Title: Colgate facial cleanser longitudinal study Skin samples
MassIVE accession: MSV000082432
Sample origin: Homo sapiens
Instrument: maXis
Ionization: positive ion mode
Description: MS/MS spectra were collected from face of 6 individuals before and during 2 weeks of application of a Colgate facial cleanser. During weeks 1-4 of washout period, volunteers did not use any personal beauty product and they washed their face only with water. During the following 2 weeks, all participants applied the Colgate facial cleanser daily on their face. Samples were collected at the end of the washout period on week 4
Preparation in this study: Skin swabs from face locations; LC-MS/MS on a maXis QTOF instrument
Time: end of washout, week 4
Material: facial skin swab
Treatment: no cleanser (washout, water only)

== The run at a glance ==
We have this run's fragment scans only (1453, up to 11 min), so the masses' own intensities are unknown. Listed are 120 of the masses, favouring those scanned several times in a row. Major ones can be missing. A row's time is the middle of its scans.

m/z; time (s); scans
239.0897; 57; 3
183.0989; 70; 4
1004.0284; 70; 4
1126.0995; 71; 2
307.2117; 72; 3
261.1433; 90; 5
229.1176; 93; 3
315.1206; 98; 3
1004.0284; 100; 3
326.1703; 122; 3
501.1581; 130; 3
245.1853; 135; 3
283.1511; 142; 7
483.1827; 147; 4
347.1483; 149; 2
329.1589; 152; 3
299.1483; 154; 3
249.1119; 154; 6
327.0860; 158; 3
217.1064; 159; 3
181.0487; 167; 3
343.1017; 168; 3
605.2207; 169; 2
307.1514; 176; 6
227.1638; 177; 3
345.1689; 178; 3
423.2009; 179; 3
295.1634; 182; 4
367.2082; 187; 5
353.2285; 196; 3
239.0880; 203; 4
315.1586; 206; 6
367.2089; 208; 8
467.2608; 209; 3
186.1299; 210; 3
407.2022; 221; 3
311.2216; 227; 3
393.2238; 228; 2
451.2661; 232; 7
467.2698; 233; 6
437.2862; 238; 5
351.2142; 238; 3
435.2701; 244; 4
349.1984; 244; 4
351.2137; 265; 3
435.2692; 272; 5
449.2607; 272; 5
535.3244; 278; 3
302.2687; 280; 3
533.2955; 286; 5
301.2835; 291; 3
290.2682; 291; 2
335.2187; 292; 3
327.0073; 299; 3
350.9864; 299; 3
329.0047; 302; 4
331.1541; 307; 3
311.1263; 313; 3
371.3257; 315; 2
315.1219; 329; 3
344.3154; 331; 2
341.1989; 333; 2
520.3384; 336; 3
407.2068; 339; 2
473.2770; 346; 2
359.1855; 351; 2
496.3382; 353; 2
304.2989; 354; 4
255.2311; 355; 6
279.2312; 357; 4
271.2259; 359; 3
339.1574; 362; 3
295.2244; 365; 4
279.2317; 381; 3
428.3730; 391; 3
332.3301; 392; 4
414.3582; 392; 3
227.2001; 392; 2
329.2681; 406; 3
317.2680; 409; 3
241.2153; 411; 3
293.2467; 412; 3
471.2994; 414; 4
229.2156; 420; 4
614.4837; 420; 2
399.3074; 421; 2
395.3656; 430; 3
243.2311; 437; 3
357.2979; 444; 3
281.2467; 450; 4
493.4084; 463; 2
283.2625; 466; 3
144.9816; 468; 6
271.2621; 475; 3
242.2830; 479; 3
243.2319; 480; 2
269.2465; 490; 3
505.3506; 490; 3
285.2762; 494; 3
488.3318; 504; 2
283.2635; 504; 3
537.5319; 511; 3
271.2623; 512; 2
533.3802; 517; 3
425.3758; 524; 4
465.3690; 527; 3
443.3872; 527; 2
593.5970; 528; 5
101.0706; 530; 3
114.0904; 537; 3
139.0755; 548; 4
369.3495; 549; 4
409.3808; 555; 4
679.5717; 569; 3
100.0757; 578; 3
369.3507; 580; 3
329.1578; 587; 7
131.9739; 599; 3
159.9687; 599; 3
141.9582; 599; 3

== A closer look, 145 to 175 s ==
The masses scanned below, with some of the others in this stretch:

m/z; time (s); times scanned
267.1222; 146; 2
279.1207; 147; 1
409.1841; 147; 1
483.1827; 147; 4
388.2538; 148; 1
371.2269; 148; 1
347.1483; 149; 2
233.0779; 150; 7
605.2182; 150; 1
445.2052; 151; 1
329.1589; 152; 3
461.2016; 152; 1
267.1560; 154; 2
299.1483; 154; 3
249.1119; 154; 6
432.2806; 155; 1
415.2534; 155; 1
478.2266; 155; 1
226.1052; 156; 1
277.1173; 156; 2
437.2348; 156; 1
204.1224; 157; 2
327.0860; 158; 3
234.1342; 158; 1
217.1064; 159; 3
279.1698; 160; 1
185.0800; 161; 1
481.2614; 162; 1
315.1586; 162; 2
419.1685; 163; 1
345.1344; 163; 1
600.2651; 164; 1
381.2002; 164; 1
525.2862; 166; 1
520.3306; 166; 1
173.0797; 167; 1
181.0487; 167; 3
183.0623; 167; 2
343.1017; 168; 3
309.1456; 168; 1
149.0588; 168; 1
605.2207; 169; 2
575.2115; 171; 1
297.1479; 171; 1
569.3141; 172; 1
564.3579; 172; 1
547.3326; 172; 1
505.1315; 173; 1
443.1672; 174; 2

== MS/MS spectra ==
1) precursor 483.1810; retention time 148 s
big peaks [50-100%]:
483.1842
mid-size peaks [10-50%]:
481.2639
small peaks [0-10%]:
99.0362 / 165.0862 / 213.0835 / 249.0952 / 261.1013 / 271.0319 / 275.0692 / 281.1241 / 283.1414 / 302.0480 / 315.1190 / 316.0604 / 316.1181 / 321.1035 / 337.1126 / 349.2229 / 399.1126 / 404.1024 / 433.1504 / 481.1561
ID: Ion formula C21H32NaO11+; adduct and structure open. Another ion of the same compound would help confirm this.

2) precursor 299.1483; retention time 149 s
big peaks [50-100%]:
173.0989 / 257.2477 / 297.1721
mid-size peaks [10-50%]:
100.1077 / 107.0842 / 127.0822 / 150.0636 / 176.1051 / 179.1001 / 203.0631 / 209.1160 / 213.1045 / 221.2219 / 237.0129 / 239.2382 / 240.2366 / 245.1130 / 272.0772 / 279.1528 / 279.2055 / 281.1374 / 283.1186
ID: Tentative composition C15H23O6+. This scan alone may not settle the call. Much of the strong signal is not assigned to this ion.

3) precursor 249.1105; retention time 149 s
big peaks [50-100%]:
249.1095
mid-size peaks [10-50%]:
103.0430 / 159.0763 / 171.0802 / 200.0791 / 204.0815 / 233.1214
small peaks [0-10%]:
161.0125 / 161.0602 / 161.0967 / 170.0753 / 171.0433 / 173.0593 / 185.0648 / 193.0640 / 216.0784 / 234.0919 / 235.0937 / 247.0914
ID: Tentative composition C14H17O4+. This scan alone may not settle the call.

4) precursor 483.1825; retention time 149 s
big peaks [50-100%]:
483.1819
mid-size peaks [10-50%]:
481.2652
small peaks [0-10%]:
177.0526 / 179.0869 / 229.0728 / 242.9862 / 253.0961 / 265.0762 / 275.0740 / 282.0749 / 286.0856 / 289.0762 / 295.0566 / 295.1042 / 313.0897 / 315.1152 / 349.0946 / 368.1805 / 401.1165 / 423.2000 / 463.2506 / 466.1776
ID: Ion formula C21H32NaO11+; adduct and structure open. Another ion of the same compound would help confirm this.

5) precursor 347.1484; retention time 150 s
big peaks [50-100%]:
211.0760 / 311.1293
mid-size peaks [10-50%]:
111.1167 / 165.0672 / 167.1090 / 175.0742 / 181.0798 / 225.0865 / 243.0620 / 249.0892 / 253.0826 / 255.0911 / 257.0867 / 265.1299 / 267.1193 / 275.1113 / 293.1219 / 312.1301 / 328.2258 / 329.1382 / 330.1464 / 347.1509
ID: C19H23O6+; most likely C19H22O6 as [M+H]+. No structure assigned. Much of the strong signal is not assigned to this ion.

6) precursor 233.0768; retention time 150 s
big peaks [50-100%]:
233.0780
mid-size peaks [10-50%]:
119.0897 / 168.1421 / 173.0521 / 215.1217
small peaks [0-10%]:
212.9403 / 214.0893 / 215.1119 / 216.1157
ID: Tentative composition C11H14NaO4+. This scan alone may not settle the call.

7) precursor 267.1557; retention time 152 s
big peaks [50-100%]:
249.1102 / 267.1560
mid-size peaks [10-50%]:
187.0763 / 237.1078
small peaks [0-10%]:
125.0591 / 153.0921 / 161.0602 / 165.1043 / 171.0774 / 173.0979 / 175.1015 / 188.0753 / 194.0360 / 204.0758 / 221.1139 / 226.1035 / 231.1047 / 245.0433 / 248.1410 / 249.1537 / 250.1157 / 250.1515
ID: Ion formula C13H24NaO4+; adduct and structure open. This scan alone may not settle the call.

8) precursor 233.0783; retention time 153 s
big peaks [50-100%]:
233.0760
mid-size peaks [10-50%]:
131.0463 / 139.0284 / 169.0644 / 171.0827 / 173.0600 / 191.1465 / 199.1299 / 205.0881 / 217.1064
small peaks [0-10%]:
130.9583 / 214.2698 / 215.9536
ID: Tentative composition C11H14NaO4+.

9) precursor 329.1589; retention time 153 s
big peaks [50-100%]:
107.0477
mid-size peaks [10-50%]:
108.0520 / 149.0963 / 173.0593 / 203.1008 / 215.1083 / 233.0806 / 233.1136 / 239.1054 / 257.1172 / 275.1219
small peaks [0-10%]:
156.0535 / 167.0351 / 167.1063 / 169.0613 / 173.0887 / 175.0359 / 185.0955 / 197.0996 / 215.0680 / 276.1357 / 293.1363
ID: [M+H]+ of C16H24O7; a weak lead is Rhododendrin, CC(CCc1ccc(O)cc1)OC1OC(CO)C(O)C(O)C1O or something close to it. Confidence 0.52.
Chance of each structure for C16H24O7 [M+H]+: 0.39 Rhododendrin, CC(CCc1ccc(O)cc1)OC1OC(CO)C(O)C(O)C1O; 0.05 CC(O)CCc1ccc(OC2OC(CO)C(O)C(O)C2O)cc1; 0.05 CC(CCc1ccc(O)cc1)OC1C(O)C(O)OC(CO)C1O; 0.03 OCC1OC(CC(O)CCc2ccc(O)cc2)C(O)C(O)C1O; 0.48 other
Assigned peaks: 107.0477 C7H7O+; 149.0963 C10H13O+; 167.1063 C10H15O2+; 173.0593 C11H9O2+; 185.0955 C13H13O+; 233.0806 C13H13O4+; 239.1054 C16H15O2+; 257.1172 C16H17O3+; 293.1363 C16H21O5+ (2 H2O lost)

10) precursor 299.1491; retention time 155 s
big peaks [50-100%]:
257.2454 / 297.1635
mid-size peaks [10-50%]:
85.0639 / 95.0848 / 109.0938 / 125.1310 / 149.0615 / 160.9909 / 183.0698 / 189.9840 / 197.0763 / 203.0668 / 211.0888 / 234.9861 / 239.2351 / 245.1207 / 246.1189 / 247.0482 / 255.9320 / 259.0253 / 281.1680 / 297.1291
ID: Tentative composition C15H23O6+. This scan alone may not settle the call. Much of the strong signal is not assigned to this ion.

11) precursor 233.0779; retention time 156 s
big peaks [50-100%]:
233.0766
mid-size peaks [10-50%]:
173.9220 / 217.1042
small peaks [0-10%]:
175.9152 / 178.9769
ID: Tentative composition C11H14NaO4+. This scan alone may not settle the call.

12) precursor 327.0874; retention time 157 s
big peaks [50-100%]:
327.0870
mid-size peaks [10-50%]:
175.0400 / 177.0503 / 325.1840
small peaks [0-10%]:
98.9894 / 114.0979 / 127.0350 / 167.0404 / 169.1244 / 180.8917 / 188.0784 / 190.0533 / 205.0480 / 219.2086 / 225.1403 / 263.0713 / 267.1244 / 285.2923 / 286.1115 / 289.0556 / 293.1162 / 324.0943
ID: Tentative composition C18H15O6+. This scan alone may not settle the call.

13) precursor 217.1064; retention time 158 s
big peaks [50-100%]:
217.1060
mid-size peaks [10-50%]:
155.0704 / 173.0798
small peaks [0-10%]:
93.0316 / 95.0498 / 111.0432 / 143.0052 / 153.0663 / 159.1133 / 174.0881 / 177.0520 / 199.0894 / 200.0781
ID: Tentative composition C10H17O5+. This scan alone may not settle the call. Confidence 0.85.
Chance of each structure: 0.11 bis(2-hydroxyethyl) hexanedioate, O=C(CCCCC(=O)OCCO)OCCO as [M+H-H2O]+; 0.11 Lactone G (AA-DEG), O=C1CCCCC(=O)OCCOCCO1 as [M+H]+; 0.08 6-[2-(2-hydroxyethoxy)ethoxy]-6-oxohexanoic acid, O=C(O)CCCCC(=O)OCCOCCO as [M+H-H2O]+; 0.70 other
Assigned peaks: 95.0498 C6H7O+; 111.0432 C6H7O2+; 155.0704 C8H11O3+ (C2H6O2 lost); 173.0798 C8H13O4+ (C2H4O lost); 217.1060 C10H17O5+ (precursor)

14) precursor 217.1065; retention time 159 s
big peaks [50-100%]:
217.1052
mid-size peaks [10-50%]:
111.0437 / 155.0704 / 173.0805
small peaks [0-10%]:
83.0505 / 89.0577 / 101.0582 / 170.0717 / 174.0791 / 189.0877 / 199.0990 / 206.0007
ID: Ion formula C10H17O5+; adduct and structure open. This scan alone may not settle the call. Confidence 0.91.
Assigned peaks: 111.0437 C6H7O2+; 155.0704 C8H11O3+ (C2H6O2 lost); 173.0805 C8H13O4+ (C2H4O lost); 217.1052 C10H17O5+ (precursor)

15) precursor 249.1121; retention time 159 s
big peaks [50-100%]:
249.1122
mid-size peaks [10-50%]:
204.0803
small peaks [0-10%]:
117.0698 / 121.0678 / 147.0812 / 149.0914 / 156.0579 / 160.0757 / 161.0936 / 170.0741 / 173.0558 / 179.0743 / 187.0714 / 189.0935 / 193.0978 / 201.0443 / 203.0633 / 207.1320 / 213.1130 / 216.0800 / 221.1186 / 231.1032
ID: Tentative composition C14H17O4+.

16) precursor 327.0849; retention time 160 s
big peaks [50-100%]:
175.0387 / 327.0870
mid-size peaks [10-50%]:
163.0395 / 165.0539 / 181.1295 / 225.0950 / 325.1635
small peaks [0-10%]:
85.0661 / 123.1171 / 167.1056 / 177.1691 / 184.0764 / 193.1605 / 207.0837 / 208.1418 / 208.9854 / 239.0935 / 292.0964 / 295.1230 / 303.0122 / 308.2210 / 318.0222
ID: Tentative composition C18H15O6+. Confidence 0.69.
Assigned peaks: 163.0395 C9H7O3+; 165.0539 C9H9O3+; 175.0387 C10H7O3+; 327.0870 C18H15O6+ (precursor)

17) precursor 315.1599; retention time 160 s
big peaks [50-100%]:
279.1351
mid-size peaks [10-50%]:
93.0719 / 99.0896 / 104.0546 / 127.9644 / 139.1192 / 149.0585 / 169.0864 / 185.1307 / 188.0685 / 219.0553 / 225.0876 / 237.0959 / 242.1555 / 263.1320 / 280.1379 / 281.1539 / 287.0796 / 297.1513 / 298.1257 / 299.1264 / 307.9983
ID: Tentative composition C19H23O4+.

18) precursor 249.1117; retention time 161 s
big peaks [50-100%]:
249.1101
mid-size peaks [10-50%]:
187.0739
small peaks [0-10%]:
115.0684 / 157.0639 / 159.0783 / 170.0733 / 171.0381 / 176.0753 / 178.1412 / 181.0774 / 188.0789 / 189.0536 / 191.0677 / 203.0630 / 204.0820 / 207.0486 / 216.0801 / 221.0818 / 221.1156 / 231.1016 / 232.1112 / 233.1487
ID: C14H17O4+; most likely C14H16O4 as [M+H]+. No structure assigned.

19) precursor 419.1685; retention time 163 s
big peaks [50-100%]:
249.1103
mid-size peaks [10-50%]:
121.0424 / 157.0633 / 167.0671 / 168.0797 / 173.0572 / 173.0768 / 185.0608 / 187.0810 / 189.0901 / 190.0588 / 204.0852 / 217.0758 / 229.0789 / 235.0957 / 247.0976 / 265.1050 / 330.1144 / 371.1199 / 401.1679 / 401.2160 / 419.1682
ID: Ion formula C22H27O8+; adduct and structure open. This scan alone may not settle the call.

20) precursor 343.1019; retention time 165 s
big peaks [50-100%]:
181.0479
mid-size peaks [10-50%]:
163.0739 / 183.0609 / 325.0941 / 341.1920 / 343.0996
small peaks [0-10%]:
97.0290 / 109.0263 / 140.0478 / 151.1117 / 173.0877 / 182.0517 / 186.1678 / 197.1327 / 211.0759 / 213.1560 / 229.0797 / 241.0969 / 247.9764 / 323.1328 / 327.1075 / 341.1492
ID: Tentative composition C15H19O9+. May be an in-source fragment. Confidence 0.58.
Assigned peaks: 97.0290 C5H5O2+; 151.1117 C10H15O+; 163.0739 C10H11O2+; 181.0479 C9H9O4+; 211.0759 C14H11O2+; 343.0996 C15H19O9+ (precursor)

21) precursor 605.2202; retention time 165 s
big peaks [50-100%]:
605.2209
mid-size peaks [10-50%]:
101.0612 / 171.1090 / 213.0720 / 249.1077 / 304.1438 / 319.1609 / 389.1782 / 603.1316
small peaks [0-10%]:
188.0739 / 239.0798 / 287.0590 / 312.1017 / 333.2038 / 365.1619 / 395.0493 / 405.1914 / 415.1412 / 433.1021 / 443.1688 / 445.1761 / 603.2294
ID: [M+Na]+ of C28H38O13; a weak lead is Lyoniresinol 9'-glucoside, COc1cc(C2c3c(cc(OC)c(O)c3OC)CC(CO)C2COC2OC(CO)C(O)C(O)C2O)cc(OC)c1O or something close to it. This scan alone may not settle the call. Confidence 0.58.
Assigned peaks: 213.0720 C8H14NaO5+; 249.1077 C12H18NaO4+; 287.0590 C8H15O11+; 365.1619 C19H25O7+; 405.1914 C22H29O7+; 605.2209 C28H38NaO13+ (precursor)

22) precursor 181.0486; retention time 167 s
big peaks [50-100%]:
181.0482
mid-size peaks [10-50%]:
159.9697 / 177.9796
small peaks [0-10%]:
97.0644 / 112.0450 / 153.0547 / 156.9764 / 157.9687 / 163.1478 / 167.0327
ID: Ion formula C9H9O4+; adduct and structure open. This scan alone may not settle the call.

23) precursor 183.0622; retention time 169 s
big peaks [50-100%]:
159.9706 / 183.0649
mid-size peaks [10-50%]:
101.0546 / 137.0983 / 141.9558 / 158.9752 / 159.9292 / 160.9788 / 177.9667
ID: Reads as inorganic or metal-containing ion. This scan alone may not settle the call. Confidence 0.77.

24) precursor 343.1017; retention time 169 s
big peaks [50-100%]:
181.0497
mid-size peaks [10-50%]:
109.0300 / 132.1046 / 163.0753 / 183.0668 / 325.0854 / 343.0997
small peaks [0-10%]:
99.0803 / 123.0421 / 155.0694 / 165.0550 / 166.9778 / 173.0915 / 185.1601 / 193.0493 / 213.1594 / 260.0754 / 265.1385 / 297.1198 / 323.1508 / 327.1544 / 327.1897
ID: Tentative composition C15H19O9+. Confidence 0.60.
Assigned peaks: 99.0803 C6H11O+; 155.0694 C8H11O3+; 163.0753 C10H11O2+; 165.0550 C9H9O3+; 181.0497 C9H9O4+; 193.0493 C10H9O4+; 343.0997 C15H19O9+ (precursor)

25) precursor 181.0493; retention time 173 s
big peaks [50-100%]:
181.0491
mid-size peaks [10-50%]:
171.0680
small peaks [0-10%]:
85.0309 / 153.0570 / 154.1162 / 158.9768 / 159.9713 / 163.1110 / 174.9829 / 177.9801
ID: Tentative composition C9H9O4+.

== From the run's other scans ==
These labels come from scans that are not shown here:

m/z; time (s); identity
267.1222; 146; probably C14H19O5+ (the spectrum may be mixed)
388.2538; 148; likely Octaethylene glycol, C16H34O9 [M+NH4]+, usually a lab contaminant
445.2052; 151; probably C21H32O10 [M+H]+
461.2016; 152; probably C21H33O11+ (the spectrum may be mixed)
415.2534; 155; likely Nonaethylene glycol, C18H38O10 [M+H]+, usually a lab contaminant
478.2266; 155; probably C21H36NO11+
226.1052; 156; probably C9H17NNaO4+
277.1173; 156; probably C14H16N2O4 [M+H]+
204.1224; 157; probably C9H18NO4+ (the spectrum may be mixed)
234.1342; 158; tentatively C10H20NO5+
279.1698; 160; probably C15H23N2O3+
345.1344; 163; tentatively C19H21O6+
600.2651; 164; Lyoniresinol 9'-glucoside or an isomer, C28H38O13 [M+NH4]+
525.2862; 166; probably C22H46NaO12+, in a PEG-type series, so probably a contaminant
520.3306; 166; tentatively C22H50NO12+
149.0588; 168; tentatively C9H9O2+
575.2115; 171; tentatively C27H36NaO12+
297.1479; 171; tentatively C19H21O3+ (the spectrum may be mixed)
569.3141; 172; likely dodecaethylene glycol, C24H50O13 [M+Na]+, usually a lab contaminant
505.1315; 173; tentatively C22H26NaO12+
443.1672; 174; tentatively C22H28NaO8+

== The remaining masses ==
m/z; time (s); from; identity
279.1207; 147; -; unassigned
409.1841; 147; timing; probably [M+K]+ of the molecule that gives 388.2538 (likely Octaethylene glycol), usually a lab contaminant
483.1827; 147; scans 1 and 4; probably C21H32NaO11+
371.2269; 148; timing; probably [M+H]+ of the molecule that gives 388.2538 (likely Octaethylene glycol), usually a lab contaminant
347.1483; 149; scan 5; probably C19H22O6 [M+H]+ (the spectrum may be mixed)
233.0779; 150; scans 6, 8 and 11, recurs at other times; tentatively C11H14NaO4+ (perhaps background, or a peak's tail)
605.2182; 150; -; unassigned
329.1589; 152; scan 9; tentatively Rhododendrin or an isomer, C16H24O7 [M+H]+
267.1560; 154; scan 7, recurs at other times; probably C13H24NaO4+ (perhaps background, or a peak's tail)
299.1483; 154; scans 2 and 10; tentatively C15H23O6+ (the spectrum may be mixed)
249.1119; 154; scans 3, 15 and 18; probably C14H16O4 [M+H]+
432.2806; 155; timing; probably [M+NH4]+ of the molecule that gives 415.2534 (likely Nonaethylene glycol), usually a lab contaminant
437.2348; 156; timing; probably [M+Na]+ of the molecule that gives 415.2534 (likely Nonaethylene glycol), usually a lab contaminant
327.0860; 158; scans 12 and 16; tentatively C18H15O6+
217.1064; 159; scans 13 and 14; tentatively C10H17O5+
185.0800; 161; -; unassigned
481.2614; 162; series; likely an ethoxylated polymer, one of a series 44.026 Da apart in neutral mass
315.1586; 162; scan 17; tentatively C19H23O4+
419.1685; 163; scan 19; probably C22H27O8+
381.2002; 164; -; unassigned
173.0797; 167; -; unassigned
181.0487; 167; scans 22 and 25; probably C9H9O4+
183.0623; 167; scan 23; probably an inorganic or metal-containing ion
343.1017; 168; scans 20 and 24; tentatively C15H19O9+
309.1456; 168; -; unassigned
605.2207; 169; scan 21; tentatively Lyoniresinol 9'-glucoside or an isomer, C28H38O13 [M+Na]+
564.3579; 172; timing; probably [M+NH4]+ of the molecule that gives 569.3141 (likely dodecaethylene glycol), usually a lab contaminant
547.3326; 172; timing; probably [M+H]+ of the molecule that gives 569.3141 (likely dodecaethylene glycol), usually a lab contaminant

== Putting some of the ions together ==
- At 148 s, 3 masses probably come from one molecule, likely Octaethylene glycol (C16H34O9), usually a lab contaminant: 388.2538 [M+NH4]+, 371.2269 [M+H]+ and 409.1841 [M+K]+.
- At 155 s, 3 masses probably come from one molecule, likely Nonaethylene glycol (C18H38O10), usually a lab contaminant: 415.2534 [M+H]+, 437.2348 [M+Na]+ and 432.2806 [M+NH4]+.
- At 172 s, 3 masses probably come from one molecule, likely dodecaethylene glycol (C24H50O13), usually a lab contaminant: 569.3141 [M+Na]+, 547.3326 [M+H]+ and 564.3579 [M+NH4]+.